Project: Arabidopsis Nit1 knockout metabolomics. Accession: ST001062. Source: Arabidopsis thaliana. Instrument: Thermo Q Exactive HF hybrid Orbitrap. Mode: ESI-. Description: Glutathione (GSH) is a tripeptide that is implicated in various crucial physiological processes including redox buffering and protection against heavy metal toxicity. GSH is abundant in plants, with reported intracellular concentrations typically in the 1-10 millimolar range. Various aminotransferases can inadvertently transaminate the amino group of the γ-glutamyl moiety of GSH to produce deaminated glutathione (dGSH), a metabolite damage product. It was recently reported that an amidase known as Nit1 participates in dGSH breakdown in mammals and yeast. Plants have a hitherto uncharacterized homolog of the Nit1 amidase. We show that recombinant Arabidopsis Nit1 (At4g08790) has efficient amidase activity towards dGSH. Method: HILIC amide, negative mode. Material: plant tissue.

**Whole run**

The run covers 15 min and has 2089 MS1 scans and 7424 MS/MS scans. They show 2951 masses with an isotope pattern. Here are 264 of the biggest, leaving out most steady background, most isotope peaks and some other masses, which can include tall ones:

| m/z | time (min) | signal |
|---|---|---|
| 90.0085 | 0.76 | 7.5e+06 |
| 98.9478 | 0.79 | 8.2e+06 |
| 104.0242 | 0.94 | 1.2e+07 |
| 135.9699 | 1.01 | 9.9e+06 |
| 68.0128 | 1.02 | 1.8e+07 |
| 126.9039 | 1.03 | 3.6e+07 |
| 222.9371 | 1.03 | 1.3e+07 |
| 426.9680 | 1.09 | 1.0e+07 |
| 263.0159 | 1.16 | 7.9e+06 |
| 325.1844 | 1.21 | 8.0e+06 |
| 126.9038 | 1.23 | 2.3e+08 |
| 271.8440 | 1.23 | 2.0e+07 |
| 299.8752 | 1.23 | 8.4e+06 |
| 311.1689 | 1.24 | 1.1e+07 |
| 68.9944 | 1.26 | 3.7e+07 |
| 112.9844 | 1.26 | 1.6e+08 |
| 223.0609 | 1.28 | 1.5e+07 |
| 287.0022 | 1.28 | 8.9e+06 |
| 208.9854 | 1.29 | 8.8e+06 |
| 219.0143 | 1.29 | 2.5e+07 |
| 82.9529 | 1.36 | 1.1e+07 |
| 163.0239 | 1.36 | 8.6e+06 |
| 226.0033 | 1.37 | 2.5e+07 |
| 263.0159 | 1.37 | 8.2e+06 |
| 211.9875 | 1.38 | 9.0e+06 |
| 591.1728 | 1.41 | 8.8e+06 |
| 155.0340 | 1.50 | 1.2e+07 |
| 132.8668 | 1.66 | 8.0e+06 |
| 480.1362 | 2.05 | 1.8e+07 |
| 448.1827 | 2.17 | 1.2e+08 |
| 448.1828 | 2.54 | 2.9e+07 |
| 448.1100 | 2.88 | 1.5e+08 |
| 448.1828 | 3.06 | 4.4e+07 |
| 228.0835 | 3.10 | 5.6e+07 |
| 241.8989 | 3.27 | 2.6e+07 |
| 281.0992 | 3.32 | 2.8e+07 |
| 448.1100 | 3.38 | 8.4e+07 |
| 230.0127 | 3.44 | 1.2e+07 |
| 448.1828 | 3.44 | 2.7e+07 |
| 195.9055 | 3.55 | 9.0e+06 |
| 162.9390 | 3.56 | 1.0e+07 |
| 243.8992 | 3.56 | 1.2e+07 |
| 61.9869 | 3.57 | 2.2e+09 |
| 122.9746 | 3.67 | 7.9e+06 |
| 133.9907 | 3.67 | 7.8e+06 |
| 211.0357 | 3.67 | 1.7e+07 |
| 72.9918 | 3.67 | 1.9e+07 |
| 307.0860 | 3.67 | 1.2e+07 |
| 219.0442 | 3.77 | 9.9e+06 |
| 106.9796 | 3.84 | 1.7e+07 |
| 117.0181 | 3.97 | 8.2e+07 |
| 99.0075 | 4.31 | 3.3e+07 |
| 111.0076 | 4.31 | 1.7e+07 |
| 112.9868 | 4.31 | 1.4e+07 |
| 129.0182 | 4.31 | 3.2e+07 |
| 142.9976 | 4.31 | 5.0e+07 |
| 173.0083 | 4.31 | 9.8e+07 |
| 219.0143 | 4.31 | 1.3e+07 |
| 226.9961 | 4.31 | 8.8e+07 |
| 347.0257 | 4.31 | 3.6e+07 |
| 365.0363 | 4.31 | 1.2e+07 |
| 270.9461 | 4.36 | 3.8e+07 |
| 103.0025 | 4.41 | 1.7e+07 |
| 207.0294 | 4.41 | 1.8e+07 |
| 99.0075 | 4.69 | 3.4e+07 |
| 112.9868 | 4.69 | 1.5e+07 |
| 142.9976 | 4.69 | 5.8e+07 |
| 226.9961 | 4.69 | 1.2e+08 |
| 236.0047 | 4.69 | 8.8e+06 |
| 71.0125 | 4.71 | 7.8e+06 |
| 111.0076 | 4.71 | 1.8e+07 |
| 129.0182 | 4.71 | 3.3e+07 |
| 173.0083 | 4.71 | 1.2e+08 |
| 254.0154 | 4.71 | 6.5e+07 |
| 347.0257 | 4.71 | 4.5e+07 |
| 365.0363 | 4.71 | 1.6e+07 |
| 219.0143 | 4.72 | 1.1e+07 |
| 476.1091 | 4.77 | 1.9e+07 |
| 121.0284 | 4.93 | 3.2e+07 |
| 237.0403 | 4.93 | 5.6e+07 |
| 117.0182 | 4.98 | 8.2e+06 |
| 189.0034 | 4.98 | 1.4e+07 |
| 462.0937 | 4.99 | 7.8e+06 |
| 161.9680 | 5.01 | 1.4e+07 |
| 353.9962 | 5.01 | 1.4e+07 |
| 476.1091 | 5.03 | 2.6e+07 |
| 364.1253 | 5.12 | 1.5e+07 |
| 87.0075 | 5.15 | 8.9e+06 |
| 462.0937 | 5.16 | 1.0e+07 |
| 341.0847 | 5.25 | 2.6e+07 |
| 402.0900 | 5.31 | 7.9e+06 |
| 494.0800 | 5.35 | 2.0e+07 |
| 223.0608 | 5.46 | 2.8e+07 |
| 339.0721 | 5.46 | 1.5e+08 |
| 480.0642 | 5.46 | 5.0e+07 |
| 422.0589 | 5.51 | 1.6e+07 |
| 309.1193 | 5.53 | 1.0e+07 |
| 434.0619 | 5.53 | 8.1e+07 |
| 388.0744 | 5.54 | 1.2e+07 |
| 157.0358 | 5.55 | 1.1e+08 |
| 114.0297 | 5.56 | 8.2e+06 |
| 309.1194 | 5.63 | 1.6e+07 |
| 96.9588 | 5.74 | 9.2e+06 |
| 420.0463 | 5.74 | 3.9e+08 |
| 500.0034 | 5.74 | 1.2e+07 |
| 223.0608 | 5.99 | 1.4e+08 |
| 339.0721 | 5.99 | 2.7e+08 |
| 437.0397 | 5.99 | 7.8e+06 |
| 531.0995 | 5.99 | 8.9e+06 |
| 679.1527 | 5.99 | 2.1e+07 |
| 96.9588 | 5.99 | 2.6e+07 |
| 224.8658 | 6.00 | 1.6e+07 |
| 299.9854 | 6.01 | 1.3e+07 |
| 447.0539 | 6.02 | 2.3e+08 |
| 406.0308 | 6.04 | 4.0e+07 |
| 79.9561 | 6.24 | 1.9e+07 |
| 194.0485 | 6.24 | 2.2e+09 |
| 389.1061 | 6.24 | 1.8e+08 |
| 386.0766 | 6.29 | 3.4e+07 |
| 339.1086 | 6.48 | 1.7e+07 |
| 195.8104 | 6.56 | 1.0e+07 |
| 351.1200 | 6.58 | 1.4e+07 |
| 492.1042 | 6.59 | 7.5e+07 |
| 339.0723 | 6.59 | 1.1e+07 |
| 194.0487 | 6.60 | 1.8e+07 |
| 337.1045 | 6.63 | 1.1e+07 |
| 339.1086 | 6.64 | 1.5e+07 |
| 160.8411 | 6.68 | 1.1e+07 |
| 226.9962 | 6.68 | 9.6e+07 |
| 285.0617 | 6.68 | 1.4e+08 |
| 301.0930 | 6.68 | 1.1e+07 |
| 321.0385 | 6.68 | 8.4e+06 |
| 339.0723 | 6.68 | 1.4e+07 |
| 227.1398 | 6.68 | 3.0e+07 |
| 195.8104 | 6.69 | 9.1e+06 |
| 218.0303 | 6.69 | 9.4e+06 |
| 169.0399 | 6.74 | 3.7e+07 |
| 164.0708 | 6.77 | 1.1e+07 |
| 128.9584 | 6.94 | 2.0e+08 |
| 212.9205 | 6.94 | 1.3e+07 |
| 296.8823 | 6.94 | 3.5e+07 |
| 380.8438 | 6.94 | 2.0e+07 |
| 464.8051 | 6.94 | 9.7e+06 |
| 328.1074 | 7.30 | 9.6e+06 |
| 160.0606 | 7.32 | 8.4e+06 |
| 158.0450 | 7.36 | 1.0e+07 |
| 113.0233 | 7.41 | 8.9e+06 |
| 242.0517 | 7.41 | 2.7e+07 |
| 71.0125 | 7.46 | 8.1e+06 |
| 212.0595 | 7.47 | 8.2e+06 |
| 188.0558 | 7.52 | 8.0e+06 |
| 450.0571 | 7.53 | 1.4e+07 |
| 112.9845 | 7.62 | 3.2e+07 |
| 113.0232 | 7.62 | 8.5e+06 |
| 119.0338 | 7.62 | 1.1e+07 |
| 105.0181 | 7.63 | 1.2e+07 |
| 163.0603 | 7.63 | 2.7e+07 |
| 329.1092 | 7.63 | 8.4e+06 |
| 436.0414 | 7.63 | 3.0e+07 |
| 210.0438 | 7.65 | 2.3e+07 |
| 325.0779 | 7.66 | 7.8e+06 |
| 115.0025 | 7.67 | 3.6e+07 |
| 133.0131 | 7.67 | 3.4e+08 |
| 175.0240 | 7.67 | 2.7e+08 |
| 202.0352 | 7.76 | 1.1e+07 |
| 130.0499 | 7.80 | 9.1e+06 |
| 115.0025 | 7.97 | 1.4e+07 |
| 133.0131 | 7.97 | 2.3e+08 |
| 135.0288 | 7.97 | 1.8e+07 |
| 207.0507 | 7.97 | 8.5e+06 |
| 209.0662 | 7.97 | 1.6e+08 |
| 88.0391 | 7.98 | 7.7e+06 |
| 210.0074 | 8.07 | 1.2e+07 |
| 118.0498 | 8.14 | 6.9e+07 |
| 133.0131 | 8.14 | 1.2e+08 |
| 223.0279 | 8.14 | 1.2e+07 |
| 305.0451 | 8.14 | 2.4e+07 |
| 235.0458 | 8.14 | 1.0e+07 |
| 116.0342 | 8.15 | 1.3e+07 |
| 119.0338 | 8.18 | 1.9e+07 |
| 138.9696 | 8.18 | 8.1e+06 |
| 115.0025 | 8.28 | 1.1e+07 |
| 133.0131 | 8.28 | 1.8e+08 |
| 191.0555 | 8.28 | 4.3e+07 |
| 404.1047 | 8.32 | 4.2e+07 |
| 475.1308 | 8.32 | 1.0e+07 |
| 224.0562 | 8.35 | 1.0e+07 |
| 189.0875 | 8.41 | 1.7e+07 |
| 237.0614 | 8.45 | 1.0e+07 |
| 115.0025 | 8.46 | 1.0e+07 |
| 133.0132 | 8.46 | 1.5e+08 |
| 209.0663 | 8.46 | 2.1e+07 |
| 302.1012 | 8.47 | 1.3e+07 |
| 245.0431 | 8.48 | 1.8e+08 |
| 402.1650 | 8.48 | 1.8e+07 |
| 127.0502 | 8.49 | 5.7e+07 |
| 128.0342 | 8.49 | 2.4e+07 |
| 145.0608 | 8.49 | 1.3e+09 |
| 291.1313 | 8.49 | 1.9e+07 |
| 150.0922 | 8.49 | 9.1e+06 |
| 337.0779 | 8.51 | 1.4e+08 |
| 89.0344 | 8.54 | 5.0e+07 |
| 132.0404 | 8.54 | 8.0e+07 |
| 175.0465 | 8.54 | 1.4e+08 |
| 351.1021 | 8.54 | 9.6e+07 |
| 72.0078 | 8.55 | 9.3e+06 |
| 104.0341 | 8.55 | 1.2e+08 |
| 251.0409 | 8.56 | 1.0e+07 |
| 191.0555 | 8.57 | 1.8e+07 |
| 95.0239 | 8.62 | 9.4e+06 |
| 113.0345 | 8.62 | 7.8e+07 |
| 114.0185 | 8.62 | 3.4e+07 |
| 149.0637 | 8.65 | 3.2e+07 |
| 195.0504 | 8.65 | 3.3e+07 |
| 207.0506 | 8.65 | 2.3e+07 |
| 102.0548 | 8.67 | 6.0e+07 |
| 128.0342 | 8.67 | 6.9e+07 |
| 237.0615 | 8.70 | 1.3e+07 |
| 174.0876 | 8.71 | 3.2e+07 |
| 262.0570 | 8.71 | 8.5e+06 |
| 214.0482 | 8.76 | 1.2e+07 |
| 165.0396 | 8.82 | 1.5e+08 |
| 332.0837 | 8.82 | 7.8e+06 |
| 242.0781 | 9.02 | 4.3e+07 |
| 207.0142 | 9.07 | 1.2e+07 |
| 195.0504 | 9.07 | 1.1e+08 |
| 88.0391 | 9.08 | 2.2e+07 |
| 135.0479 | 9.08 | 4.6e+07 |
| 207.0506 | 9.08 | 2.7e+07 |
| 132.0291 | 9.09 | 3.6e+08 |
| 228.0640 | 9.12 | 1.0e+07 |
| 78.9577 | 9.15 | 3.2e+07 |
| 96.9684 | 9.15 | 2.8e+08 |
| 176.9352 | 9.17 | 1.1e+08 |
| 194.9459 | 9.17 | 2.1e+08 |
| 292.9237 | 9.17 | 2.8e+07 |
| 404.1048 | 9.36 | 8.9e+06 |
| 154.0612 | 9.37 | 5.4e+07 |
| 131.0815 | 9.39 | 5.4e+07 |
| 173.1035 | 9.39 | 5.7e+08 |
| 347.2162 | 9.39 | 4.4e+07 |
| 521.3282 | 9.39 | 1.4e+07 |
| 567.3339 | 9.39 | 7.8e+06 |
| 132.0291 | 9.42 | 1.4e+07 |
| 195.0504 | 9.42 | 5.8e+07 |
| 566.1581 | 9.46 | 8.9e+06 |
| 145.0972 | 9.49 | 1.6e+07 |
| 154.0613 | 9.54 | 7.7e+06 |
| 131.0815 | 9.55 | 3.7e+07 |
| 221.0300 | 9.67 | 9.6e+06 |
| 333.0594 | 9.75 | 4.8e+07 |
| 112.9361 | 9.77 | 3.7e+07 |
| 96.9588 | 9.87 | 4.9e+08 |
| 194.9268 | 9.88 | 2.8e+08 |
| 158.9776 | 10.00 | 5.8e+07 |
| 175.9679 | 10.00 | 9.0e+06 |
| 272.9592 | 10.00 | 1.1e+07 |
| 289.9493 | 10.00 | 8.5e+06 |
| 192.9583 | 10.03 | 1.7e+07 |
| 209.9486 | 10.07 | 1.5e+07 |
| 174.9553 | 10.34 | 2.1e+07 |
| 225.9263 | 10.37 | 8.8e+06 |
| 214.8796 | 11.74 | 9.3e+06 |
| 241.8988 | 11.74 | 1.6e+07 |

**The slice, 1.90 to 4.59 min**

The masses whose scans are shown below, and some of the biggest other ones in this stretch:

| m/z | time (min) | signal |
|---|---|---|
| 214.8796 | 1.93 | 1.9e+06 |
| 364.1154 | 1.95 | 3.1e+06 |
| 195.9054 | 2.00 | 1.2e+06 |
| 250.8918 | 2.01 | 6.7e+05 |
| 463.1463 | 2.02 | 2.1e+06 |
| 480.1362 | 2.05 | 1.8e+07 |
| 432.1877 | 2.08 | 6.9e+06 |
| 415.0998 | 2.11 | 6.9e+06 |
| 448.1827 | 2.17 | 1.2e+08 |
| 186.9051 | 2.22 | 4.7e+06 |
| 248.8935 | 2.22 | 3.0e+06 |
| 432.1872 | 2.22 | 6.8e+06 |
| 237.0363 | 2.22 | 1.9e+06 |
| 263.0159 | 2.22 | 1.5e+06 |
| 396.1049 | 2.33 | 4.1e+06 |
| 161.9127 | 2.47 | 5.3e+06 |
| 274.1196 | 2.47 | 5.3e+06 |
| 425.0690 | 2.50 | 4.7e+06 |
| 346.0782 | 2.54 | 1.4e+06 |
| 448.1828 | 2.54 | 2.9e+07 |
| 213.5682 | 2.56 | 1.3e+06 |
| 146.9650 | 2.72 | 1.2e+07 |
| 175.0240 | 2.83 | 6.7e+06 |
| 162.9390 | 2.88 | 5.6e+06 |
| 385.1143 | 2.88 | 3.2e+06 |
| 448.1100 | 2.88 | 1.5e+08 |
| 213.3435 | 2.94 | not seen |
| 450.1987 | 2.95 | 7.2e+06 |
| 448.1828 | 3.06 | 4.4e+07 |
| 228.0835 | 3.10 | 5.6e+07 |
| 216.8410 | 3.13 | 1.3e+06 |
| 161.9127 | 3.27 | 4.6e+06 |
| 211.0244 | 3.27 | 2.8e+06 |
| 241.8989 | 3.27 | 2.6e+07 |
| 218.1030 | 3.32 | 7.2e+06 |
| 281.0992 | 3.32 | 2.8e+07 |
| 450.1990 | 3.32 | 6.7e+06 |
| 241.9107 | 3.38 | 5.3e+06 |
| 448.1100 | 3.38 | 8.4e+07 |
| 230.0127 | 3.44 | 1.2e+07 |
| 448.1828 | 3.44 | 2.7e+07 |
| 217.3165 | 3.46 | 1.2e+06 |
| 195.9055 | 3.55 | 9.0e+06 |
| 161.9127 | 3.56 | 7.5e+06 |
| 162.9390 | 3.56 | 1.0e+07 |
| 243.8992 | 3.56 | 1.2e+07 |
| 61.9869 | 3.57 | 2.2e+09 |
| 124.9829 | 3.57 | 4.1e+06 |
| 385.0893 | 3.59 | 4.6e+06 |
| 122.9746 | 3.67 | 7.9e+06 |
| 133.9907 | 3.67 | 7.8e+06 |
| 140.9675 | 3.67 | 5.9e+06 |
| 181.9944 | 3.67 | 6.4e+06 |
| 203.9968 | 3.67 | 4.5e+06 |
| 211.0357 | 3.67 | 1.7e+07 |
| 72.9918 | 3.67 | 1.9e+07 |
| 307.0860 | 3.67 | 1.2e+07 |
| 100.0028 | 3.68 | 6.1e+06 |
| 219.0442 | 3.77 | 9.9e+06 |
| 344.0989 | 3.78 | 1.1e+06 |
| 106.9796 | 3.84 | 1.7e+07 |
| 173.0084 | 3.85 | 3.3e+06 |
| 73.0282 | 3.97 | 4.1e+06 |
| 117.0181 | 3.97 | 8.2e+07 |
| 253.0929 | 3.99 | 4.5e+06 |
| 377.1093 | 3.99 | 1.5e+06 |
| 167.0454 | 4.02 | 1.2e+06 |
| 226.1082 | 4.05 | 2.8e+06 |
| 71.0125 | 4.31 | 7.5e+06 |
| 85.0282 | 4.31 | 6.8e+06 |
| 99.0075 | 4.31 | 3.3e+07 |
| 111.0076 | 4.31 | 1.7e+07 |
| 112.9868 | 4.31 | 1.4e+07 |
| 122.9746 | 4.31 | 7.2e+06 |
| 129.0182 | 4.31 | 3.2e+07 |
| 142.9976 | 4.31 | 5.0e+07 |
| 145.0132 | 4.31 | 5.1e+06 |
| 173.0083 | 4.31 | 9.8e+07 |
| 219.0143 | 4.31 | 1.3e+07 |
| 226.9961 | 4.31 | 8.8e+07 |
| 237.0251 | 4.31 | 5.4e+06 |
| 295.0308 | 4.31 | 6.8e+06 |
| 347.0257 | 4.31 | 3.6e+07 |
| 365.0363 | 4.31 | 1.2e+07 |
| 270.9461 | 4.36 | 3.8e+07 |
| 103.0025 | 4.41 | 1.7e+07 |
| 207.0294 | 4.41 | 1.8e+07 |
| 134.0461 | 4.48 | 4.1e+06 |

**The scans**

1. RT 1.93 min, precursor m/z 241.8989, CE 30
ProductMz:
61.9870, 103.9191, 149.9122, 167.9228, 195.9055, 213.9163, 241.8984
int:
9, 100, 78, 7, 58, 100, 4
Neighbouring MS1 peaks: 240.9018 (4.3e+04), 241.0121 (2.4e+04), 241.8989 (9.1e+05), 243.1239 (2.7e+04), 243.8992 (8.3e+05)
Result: Reads as inorganic or metal-containing ion.

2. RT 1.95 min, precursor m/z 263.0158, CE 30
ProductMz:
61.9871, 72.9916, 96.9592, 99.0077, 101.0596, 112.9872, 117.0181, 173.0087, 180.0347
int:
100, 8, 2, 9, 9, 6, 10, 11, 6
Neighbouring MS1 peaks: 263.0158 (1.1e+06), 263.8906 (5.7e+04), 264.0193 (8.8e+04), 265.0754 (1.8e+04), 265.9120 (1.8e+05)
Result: Tentative composition C7H7N2O9-.
Peaks: 72.9916: C2HO3-; 99.0077: C4H3O3-; 112.9872: C4HO4-; 117.0181: C4H5O4-; 173.0087: C6H5O6- (loss of CH2N2O3)

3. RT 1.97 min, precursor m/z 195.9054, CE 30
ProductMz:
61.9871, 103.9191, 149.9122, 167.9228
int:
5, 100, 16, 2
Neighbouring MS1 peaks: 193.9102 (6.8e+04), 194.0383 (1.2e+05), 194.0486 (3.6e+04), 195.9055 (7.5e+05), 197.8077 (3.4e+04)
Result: Reads as inorganic or metal-containing ion.

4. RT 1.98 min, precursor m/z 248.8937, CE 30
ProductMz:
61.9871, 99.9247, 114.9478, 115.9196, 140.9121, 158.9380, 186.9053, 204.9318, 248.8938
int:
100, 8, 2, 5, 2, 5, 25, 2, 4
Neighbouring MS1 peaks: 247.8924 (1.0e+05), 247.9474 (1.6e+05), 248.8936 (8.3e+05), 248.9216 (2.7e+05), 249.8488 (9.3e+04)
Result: Reads as inorganic or metal-containing ion.

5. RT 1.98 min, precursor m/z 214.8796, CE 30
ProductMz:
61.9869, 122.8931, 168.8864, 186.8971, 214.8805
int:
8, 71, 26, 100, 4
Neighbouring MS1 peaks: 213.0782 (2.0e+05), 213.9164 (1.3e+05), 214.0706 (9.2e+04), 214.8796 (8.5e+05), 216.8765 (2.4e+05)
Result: Reads as inorganic or metal-containing ion.

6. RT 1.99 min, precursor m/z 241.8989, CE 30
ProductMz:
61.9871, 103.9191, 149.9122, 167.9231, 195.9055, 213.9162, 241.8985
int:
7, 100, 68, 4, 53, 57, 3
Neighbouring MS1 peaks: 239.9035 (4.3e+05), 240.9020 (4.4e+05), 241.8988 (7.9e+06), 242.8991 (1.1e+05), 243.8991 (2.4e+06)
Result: Reads as inorganic or metal-containing ion.

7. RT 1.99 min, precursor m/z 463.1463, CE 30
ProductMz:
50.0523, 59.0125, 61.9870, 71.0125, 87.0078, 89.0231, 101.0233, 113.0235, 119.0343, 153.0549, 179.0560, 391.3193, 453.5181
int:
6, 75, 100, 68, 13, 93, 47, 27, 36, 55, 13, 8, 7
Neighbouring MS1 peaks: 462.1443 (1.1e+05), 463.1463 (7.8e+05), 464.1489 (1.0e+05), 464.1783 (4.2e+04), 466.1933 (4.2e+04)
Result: Ion formula C19H27O13-; adduct and structure open.
Peaks: 59.0125: C2H3O2-; 71.0125: C3H3O2-; 87.0078: C3H3O3-; 89.0231: C3H5O3-; 101.0233: C4H5O3-; 113.0235: C5H5O3-; 119.0343: C4H7O4-; 153.0549: C8H9O3-

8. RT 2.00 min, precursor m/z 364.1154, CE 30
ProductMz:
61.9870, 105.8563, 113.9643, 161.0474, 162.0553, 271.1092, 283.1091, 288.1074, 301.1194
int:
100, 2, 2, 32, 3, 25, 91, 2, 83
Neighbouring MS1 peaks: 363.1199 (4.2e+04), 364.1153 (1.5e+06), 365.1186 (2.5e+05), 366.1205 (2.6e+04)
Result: Candidate ion formulas, none certain: C14H23NO8P- 0.61.

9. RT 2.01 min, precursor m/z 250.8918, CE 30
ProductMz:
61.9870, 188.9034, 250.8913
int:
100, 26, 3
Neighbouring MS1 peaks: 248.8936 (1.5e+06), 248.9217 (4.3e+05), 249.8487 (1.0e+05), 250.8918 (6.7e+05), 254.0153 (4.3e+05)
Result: Reads as inorganic or metal-containing ion.

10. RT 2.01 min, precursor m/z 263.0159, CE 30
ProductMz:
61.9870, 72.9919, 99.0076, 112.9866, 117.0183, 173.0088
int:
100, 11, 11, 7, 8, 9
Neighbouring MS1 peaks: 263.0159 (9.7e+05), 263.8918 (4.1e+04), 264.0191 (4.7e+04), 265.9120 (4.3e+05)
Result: Tentative composition C7H7N2O9-.
Peaks: 72.9919: C2HO3-; 99.0076: C4H3O3-; 112.9866: C4HO4-; 117.0183: C4H5O4-; 173.0088: C6H5O6- (loss of CH2N2O3)

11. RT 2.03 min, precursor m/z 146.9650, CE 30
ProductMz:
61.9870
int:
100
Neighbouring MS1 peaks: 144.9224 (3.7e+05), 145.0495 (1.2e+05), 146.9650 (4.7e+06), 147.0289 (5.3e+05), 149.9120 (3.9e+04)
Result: Reads as inorganic or metal-containing ion.

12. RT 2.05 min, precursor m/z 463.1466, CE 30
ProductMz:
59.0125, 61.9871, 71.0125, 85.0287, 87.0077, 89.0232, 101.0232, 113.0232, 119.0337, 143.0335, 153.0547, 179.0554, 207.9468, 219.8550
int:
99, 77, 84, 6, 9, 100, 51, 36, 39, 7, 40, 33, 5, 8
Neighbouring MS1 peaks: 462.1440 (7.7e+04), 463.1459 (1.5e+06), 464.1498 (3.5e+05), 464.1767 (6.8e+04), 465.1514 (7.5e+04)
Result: Ion formula C19H27O13-; adduct and structure open.
Peaks: 59.0125: C2H3O2-; 71.0125: C3H3O2-; 85.0287: C4H5O2-; 87.0077: C3H3O3-; 89.0232: C3H5O3-; 101.0232: C4H5O3-; 113.0232: C5H5O3-; 119.0337: C4H7O4-; 143.0335: C6H7O4-; 153.0547: C8H9O3-; 179.0554: C6H11O6-

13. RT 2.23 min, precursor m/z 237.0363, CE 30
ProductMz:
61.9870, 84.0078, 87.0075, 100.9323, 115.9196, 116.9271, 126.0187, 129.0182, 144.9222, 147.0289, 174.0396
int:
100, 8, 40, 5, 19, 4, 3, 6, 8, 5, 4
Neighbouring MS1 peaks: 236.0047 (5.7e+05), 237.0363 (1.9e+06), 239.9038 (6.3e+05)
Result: Ion formula C6H9N2O8-; adduct and structure open. Class: Organooxygen compounds.
Peaks: 84.0078: C3H2NO2-; 87.0075: C3H3O3-; 129.0182: C5H5O4-; 147.0289: C5H7O5- (loss of CH2N2O3)

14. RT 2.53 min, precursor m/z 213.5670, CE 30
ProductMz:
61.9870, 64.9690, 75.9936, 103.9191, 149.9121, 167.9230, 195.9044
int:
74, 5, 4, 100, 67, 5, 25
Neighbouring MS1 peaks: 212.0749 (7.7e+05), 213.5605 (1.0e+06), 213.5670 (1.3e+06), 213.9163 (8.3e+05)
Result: Reads as inorganic or metal-containing ion. The spectrum may be mixed.

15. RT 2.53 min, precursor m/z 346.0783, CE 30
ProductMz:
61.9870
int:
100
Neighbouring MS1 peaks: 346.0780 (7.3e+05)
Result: Candidate ion formulas, none certain: C13H16NO10- 0.79.

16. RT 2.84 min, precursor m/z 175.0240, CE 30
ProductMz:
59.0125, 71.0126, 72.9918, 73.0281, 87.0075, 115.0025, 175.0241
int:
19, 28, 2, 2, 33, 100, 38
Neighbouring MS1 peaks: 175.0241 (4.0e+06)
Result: [M-H]-, C6H8O6, O=C1OC(C(O)CO)C(O)=C1O, Ascorbic acid [level 2] The spectrum does not separate it from OCC(O)c1oc(O)c(O)c1O.
Peaks: 59.0125: C2H3O2-; 71.0126: C3H3O2-; 72.9918: C2HO3-; 73.0281: C3H5O2-; 87.0075: C3H3O3- (loss of C3H4O3); 115.0025: C4H3O4- (loss of C2H4O2); 175.0241: C6H7O6- (precursor)

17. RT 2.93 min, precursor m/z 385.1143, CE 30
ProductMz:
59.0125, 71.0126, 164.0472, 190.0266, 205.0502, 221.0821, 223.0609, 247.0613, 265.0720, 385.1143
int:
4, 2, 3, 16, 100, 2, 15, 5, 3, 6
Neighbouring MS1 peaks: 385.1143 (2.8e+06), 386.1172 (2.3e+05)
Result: C17H21O10-; most likely C17H22O10 as [M-H]-. No structure assigned. Class: Cinnamic acids and derivatives.
Peaks: 190.0266: C10H6O4-•; 205.0502: C11H9O4-; 385.1143: C17H21O10- (precursor)
Possible structures for C17H22O10 [M-H]- (probability): Sinapoylhexoside, COc1cc(C=CC(=O)OC2OC(CO)C(O)C(O)C2O)cc(OC)c1O, p=0.22; COc1cc(C=CC(=O)OC2C(O)OC(CO)C(O)C2O)cc(OC)c1O (in silico), p=0.12; COc1cc(C=CC(=O)OC2C(O)C(O)OC(CO)C2O)cc(OC)c1O, p=0.04; COc1cc(C=CC(=O)OCC2OC(O)C(O)C(O)C2O)cc(OC)c1O, p=0.03; none of these, p=0.59

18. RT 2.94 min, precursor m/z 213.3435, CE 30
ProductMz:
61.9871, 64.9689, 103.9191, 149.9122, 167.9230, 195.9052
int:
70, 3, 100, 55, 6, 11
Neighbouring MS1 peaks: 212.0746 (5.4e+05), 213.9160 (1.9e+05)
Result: Reads as inorganic or metal-containing ion.

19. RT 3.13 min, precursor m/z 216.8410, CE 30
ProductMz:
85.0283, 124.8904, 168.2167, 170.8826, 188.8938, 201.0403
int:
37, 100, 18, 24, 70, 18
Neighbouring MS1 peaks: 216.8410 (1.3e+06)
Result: Reads as inorganic or metal-containing ion.

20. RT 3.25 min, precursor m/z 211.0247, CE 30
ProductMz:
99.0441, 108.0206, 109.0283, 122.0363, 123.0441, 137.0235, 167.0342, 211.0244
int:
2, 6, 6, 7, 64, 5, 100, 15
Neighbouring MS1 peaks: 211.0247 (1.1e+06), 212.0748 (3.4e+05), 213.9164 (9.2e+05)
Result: C9H7O6-; most likely C9H8O6 as [M-H]-. No structure assigned. Class: Benzene and substituted derivatives.
Peaks: 109.0283: C6H5O2-; 123.0441: C7H7O2- (loss of C2O4); 137.0235: C7H5O3- (loss of C2H2O3); 167.0342: C8H7O4- (loss of CO2); 211.0244: C9H7O6- (precursor)
Possible structures for C9H8O6 [M-H]- (probability): 4-(carboxymethyl)-2,5-dihydroxybenzoic acid, O=C(O)Cc1cc(O)c(C(=O)O)cc1O, p=0.35; O=C(O)C(C(=O)O)c1ccc(O)c(O)c1 (in silico), p=0.06; 2-(carboxymethyl)-4,5-dihydroxybenzoic acid, O=C(O)Cc1cc(O)c(O)cc1C(=O)O, p=0.05; none of these, p=0.54

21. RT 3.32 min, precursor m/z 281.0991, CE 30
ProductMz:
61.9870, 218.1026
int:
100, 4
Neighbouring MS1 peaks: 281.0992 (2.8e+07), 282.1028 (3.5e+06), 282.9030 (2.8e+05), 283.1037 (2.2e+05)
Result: Ion formula C9H17N2O8-; adduct and structure open.

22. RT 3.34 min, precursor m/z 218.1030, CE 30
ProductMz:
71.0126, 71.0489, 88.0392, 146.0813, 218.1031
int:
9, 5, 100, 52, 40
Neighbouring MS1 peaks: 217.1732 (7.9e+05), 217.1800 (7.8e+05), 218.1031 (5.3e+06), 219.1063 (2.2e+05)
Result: [M-H]- of pantothenic acid (C9H17NO5); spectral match. C(CC(=O)O)NC(=O)C(O)C(C)(C)CO. Belongs to Organic oxygen compounds > Organooxygen compounds.
Peaks: 71.0126: C3H3O2-; 71.0489: C4H7O-; 88.0392: C3H6NO2-; 146.0813: C6H12NO3- (loss of C3H4O2); 218.1031: C9H16NO5- (precursor)

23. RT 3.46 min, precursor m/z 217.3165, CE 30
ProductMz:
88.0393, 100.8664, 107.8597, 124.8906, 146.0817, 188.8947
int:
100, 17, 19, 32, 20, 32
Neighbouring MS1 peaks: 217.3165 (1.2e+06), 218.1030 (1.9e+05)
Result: Not annotated.

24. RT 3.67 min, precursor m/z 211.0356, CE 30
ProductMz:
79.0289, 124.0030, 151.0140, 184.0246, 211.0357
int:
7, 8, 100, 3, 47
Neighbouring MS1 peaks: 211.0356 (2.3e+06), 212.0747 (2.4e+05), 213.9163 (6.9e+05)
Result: Ion formula C8H7N2O5-; adduct and structure open.
Peaks: 79.0289: C4H3N2-; 211.0357: C8H7N2O5- (precursor)

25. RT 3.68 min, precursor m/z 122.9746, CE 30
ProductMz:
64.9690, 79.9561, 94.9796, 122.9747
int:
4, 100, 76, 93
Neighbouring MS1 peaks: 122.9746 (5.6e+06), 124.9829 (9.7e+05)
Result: C2H3O4S-; most likely C2H4O4S as [M-H]-. No structure assigned. Class: Organic sulfonic acids and derivatives.
Peaks: 64.9690: HO2S- (loss of C2H2O2); 94.9796: CH3O3S- (loss of CO); 122.9747: C2H3O4S- (precursor)
Possible structures for C2H4O4S [M-H]- (probability): Sulfoacetaldehyde, O=CCS(=O)(=O)O, p=0.39; oxirane-2-sulfonic acid, O=S(=O)(O)C1CO1, p=0.04; none of these, p=0.57

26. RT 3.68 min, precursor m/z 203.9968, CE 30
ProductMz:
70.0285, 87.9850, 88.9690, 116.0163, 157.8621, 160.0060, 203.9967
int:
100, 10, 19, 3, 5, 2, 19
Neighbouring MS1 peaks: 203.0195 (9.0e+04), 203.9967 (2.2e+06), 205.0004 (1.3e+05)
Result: C6H6NO5S-; most likely C6H7NO5S as [M-H]-. No structure assigned. Class: Carboxylic acids and derivatives.
Peaks: 70.0285: C3H4NO-; 87.9850: C2H2NOS-; 88.9690: C2HO2S-; 203.9967: C6H6NO5S- (precursor)

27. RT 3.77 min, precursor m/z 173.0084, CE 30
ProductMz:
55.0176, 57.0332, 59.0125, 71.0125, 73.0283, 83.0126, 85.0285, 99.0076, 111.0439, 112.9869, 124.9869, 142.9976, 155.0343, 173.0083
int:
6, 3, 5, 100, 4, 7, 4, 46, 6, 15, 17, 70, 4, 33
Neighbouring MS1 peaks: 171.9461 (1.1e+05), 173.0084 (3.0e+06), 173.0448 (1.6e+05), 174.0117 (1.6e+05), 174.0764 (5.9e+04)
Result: Neutral formula C6H6O6 ([M-H]-); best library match Dehydroascorbic acid, SMILES O=C1C(=O)C(=O)OC1C(O)CO. No standard was run, so an isomer is possible.
Peaks: 55.0176: C3H3O-; 57.0332: C3H5O-; 59.0125: C2H3O2- acetate or sugar cross-ring ion; 71.0125: C3H3O2-; 73.0283: C3H5O2- (loss of C3O4); 83.0126: C4H3O2- (loss of C2H2O4); 85.0285: C4H5O2- (loss of C2O4); 99.0076: C4H3O3- (loss of C2H2O3); 112.9869: C4HO4- (loss of C2H4O2); 142.9976: C5H3O5- (loss of CH2O); 173.0083: C6H5O6- (precursor)

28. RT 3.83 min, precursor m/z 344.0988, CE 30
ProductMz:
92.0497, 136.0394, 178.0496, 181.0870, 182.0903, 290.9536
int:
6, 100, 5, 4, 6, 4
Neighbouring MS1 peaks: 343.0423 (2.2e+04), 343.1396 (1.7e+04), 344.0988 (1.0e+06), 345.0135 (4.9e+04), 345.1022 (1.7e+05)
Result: Ion formula C14H18NO9-; adduct and structure open.
Peaks: 92.0497: C6H6N-; 136.0394: C7H6NO2-; 178.0496: C9H8NO3-
Possible structures for C13H17NO7 [M+HCOO]- (probability): anthraniloyl-O-glucose, Nc1ccccc1C(=O)OC1OC(CO)C(O)C(O)C1O, p=0.12; NC(=O)c1ccc(OC2OC(CO)C(O)C(O)C2O)cc1, p=0.05; p-PAPA-Glc, Nc1ccc(C(=O)OC2OC(CO)C(O)C(O)C2O)cc1, p=0.04; none of these, p=0.79

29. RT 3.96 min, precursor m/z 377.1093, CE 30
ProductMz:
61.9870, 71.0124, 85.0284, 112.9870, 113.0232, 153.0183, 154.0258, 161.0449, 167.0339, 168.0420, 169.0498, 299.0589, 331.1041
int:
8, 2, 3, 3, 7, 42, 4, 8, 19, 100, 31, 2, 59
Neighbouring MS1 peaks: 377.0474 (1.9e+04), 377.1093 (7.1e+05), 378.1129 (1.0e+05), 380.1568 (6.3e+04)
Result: Ion formula C15H21O11-; adduct and structure open. Class: Organooxygen compounds.
Peaks: 113.0232: C5H5O3-; 153.0183: C7H5O4-; 161.0449: C6H9O5-; 167.0339: C8H7O4-; 168.0420: C8H8O4-•; 169.0498: C8H9O4-

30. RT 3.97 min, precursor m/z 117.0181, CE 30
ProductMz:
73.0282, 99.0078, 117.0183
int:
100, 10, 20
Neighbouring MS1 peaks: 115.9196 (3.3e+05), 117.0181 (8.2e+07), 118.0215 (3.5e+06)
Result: Ion formula C4H5O4-; adduct and structure open.
Peaks: 73.0282: C3H5O2- (loss of CO2); 99.0078: C4H3O3- (loss of H2O); 117.0183: C4H5O4- (precursor)

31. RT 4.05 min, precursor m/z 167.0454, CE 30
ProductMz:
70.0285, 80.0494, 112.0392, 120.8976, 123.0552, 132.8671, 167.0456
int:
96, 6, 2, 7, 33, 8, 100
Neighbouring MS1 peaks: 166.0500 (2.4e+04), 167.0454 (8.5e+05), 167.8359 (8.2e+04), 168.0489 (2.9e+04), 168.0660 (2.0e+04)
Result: C7H7N2O3-; most likely C7H8N2O3 as [M-H]-. No structure assigned.
Peaks: 70.0285: C3H4NO- (loss of C4H3NO2); 80.0494: C5H6N- (loss of C2HNO3); 123.0552: C6H7N2O- (loss of CO2); 167.0456: C7H7N2O3- (precursor)
Possible structures for C7H8N2O3 [M-H]- (probability): 4-(2-cyanoethylamino)-4-oxobut-2-enoic acid, N#CCCNC(=O)C=CC(=O)O, p=0.21; N-(prop-2-enoylcarbamoyl)prop-2-enamide, C=CC(=O)NC(=O)NC(=O)C=C, p=0.05; none of these, p=0.74

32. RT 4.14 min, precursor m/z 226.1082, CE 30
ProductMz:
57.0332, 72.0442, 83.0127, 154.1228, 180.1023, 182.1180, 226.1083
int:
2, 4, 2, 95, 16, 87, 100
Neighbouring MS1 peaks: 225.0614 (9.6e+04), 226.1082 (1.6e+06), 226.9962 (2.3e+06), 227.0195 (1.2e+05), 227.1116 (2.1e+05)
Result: Ion formula C11H16NO4-; adduct and structure open.
Peaks: 72.0442: C3H6NO-; 154.1228: C9H16NO- (loss of C2O3); 180.1023: C10H14NO2- (loss of CH2O2); 182.1180: C10H16NO2- (loss of CO2); 226.1083: C11H16NO4- (precursor)

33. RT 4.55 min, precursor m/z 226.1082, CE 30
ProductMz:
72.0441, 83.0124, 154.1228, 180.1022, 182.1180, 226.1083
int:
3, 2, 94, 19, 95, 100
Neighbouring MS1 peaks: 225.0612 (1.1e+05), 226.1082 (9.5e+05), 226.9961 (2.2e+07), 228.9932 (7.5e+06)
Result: Ion formula C11H16NO4-; adduct and structure open.
Peaks: 154.1228: C9H16NO- (loss of C2O3); 180.1022: C10H14NO2- (loss of CH2O2); 182.1180: C10H16NO2- (loss of CO2); 226.1083: C11H16NO4- (precursor)

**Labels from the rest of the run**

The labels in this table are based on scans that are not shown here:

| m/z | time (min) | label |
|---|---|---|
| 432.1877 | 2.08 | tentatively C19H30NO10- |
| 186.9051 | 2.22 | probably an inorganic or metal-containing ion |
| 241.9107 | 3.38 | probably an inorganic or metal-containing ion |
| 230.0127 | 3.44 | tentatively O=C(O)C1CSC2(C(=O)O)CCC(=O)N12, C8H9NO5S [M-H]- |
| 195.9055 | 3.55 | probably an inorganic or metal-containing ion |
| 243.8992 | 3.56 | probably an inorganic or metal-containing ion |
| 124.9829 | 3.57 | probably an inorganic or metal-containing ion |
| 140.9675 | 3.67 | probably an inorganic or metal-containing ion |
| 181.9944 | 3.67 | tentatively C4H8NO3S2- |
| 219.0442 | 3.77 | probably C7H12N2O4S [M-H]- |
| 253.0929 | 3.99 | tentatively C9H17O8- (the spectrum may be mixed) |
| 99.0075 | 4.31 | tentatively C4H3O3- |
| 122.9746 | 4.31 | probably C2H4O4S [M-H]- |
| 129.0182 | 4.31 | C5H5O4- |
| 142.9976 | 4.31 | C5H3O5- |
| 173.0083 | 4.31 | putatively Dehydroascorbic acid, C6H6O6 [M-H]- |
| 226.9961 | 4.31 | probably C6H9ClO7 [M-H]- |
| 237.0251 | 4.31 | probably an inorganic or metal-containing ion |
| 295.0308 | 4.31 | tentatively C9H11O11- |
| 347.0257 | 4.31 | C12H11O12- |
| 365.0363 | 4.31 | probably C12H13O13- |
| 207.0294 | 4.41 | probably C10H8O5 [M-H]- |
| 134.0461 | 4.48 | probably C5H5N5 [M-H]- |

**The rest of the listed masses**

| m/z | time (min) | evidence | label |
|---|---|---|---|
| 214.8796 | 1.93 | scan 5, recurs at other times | probably an inorganic or metal-containing ion (perhaps background, or a peak's tail) |
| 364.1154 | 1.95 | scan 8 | unassigned |
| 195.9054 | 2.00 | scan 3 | probably an inorganic or metal-containing ion |
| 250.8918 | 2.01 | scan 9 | probably an inorganic or metal-containing ion |
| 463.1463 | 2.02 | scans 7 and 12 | C19H27O13- |
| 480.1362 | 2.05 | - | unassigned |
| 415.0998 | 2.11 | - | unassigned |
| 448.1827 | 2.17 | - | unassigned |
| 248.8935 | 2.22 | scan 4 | probably an inorganic or metal-containing ion |
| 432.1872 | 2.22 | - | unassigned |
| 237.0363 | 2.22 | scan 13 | C6H9N2O8- |
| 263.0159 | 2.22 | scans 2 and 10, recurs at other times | tentatively C7H7N2O9- (perhaps background, or a peak's tail) |
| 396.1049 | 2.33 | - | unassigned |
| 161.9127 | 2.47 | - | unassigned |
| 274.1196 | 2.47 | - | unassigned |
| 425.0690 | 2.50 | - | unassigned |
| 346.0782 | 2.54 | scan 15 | unassigned |
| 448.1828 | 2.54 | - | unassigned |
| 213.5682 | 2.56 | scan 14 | probably an inorganic or metal-containing ion |
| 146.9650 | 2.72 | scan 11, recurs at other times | probably an inorganic or metal-containing ion (perhaps background, or a peak's tail) |
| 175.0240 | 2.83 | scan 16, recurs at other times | putatively Ascorbic acid or an isomer, C6H8O6 [M-H]- (perhaps background, or a peak's tail) |
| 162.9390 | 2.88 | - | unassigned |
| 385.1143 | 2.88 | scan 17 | probably C17H22O10 [M-H]- |
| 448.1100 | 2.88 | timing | probably [M+NO3]- of the molecule that gives 385.1143 (C17H22O10) |
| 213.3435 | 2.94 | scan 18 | probably an inorganic or metal-containing ion (not in the survey scan, so doubtful) |
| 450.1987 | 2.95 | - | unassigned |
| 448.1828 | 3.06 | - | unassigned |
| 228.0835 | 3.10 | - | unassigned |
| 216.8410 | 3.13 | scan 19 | probably an inorganic or metal-containing ion |
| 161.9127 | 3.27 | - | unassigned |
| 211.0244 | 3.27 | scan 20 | probably C9H8O6 [M-H]- |
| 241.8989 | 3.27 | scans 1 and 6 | probably an inorganic or metal-containing ion |
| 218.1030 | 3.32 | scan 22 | putatively pantothenic acid, C9H17NO5 [M-H]- |
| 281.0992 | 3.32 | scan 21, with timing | probably [M+NO3]- of the molecule that gives 218.1030 (putatively pantothenic acid) |
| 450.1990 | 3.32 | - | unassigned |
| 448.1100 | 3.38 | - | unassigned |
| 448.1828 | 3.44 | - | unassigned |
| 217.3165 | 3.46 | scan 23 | unassigned |
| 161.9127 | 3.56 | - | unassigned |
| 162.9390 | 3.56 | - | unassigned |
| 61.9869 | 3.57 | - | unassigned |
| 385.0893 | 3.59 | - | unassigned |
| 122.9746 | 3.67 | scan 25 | probably C2H4O4S [M-H]- |
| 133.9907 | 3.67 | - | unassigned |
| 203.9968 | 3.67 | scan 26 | probably C6H7NO5S [M-H]- |
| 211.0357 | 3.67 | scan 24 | C8H7N2O5- |
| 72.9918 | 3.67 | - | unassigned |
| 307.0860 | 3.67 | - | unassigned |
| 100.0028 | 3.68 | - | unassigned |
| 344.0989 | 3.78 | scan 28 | C14H18NO9- |
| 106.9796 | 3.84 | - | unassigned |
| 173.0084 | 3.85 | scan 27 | putatively Dehydroascorbic acid, C6H6O6 [M-H]- |
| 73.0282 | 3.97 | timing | probably an in-source fragment of the molecule that gives 117.0181 (C4H5O4-) |
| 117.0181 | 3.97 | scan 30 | C4H5O4- |
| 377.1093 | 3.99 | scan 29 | C15H21O11- |
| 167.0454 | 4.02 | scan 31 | probably C7H8N2O3 [M-H]- |
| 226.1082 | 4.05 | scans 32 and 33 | C11H16NO4- |
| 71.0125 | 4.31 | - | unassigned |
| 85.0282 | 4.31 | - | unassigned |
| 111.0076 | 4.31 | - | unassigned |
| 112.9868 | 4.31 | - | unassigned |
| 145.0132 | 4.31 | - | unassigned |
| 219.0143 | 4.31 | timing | probably [M+HCOO]- of the molecule that gives 173.0083 (putatively Dehydroascorbic acid) |
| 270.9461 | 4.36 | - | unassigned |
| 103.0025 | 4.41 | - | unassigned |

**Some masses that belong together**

- At 2.88 min, 2 masses probably come from one molecule, C17H22O10: 385.1143 [M-H]- and 448.1100 [M+NO3]-.
- At 3.32 min, 2 masses probably come from one molecule, putatively pantothenic acid (C9H17NO5): 218.1030 [M-H]- and 281.0992 [M+NO3]-.
- At 4.31 min, 2 masses probably come from one molecule, putatively Dehydroascorbic acid (C6H6O6): 173.0083 [M-H]- and 219.0143 [M+HCOO]-.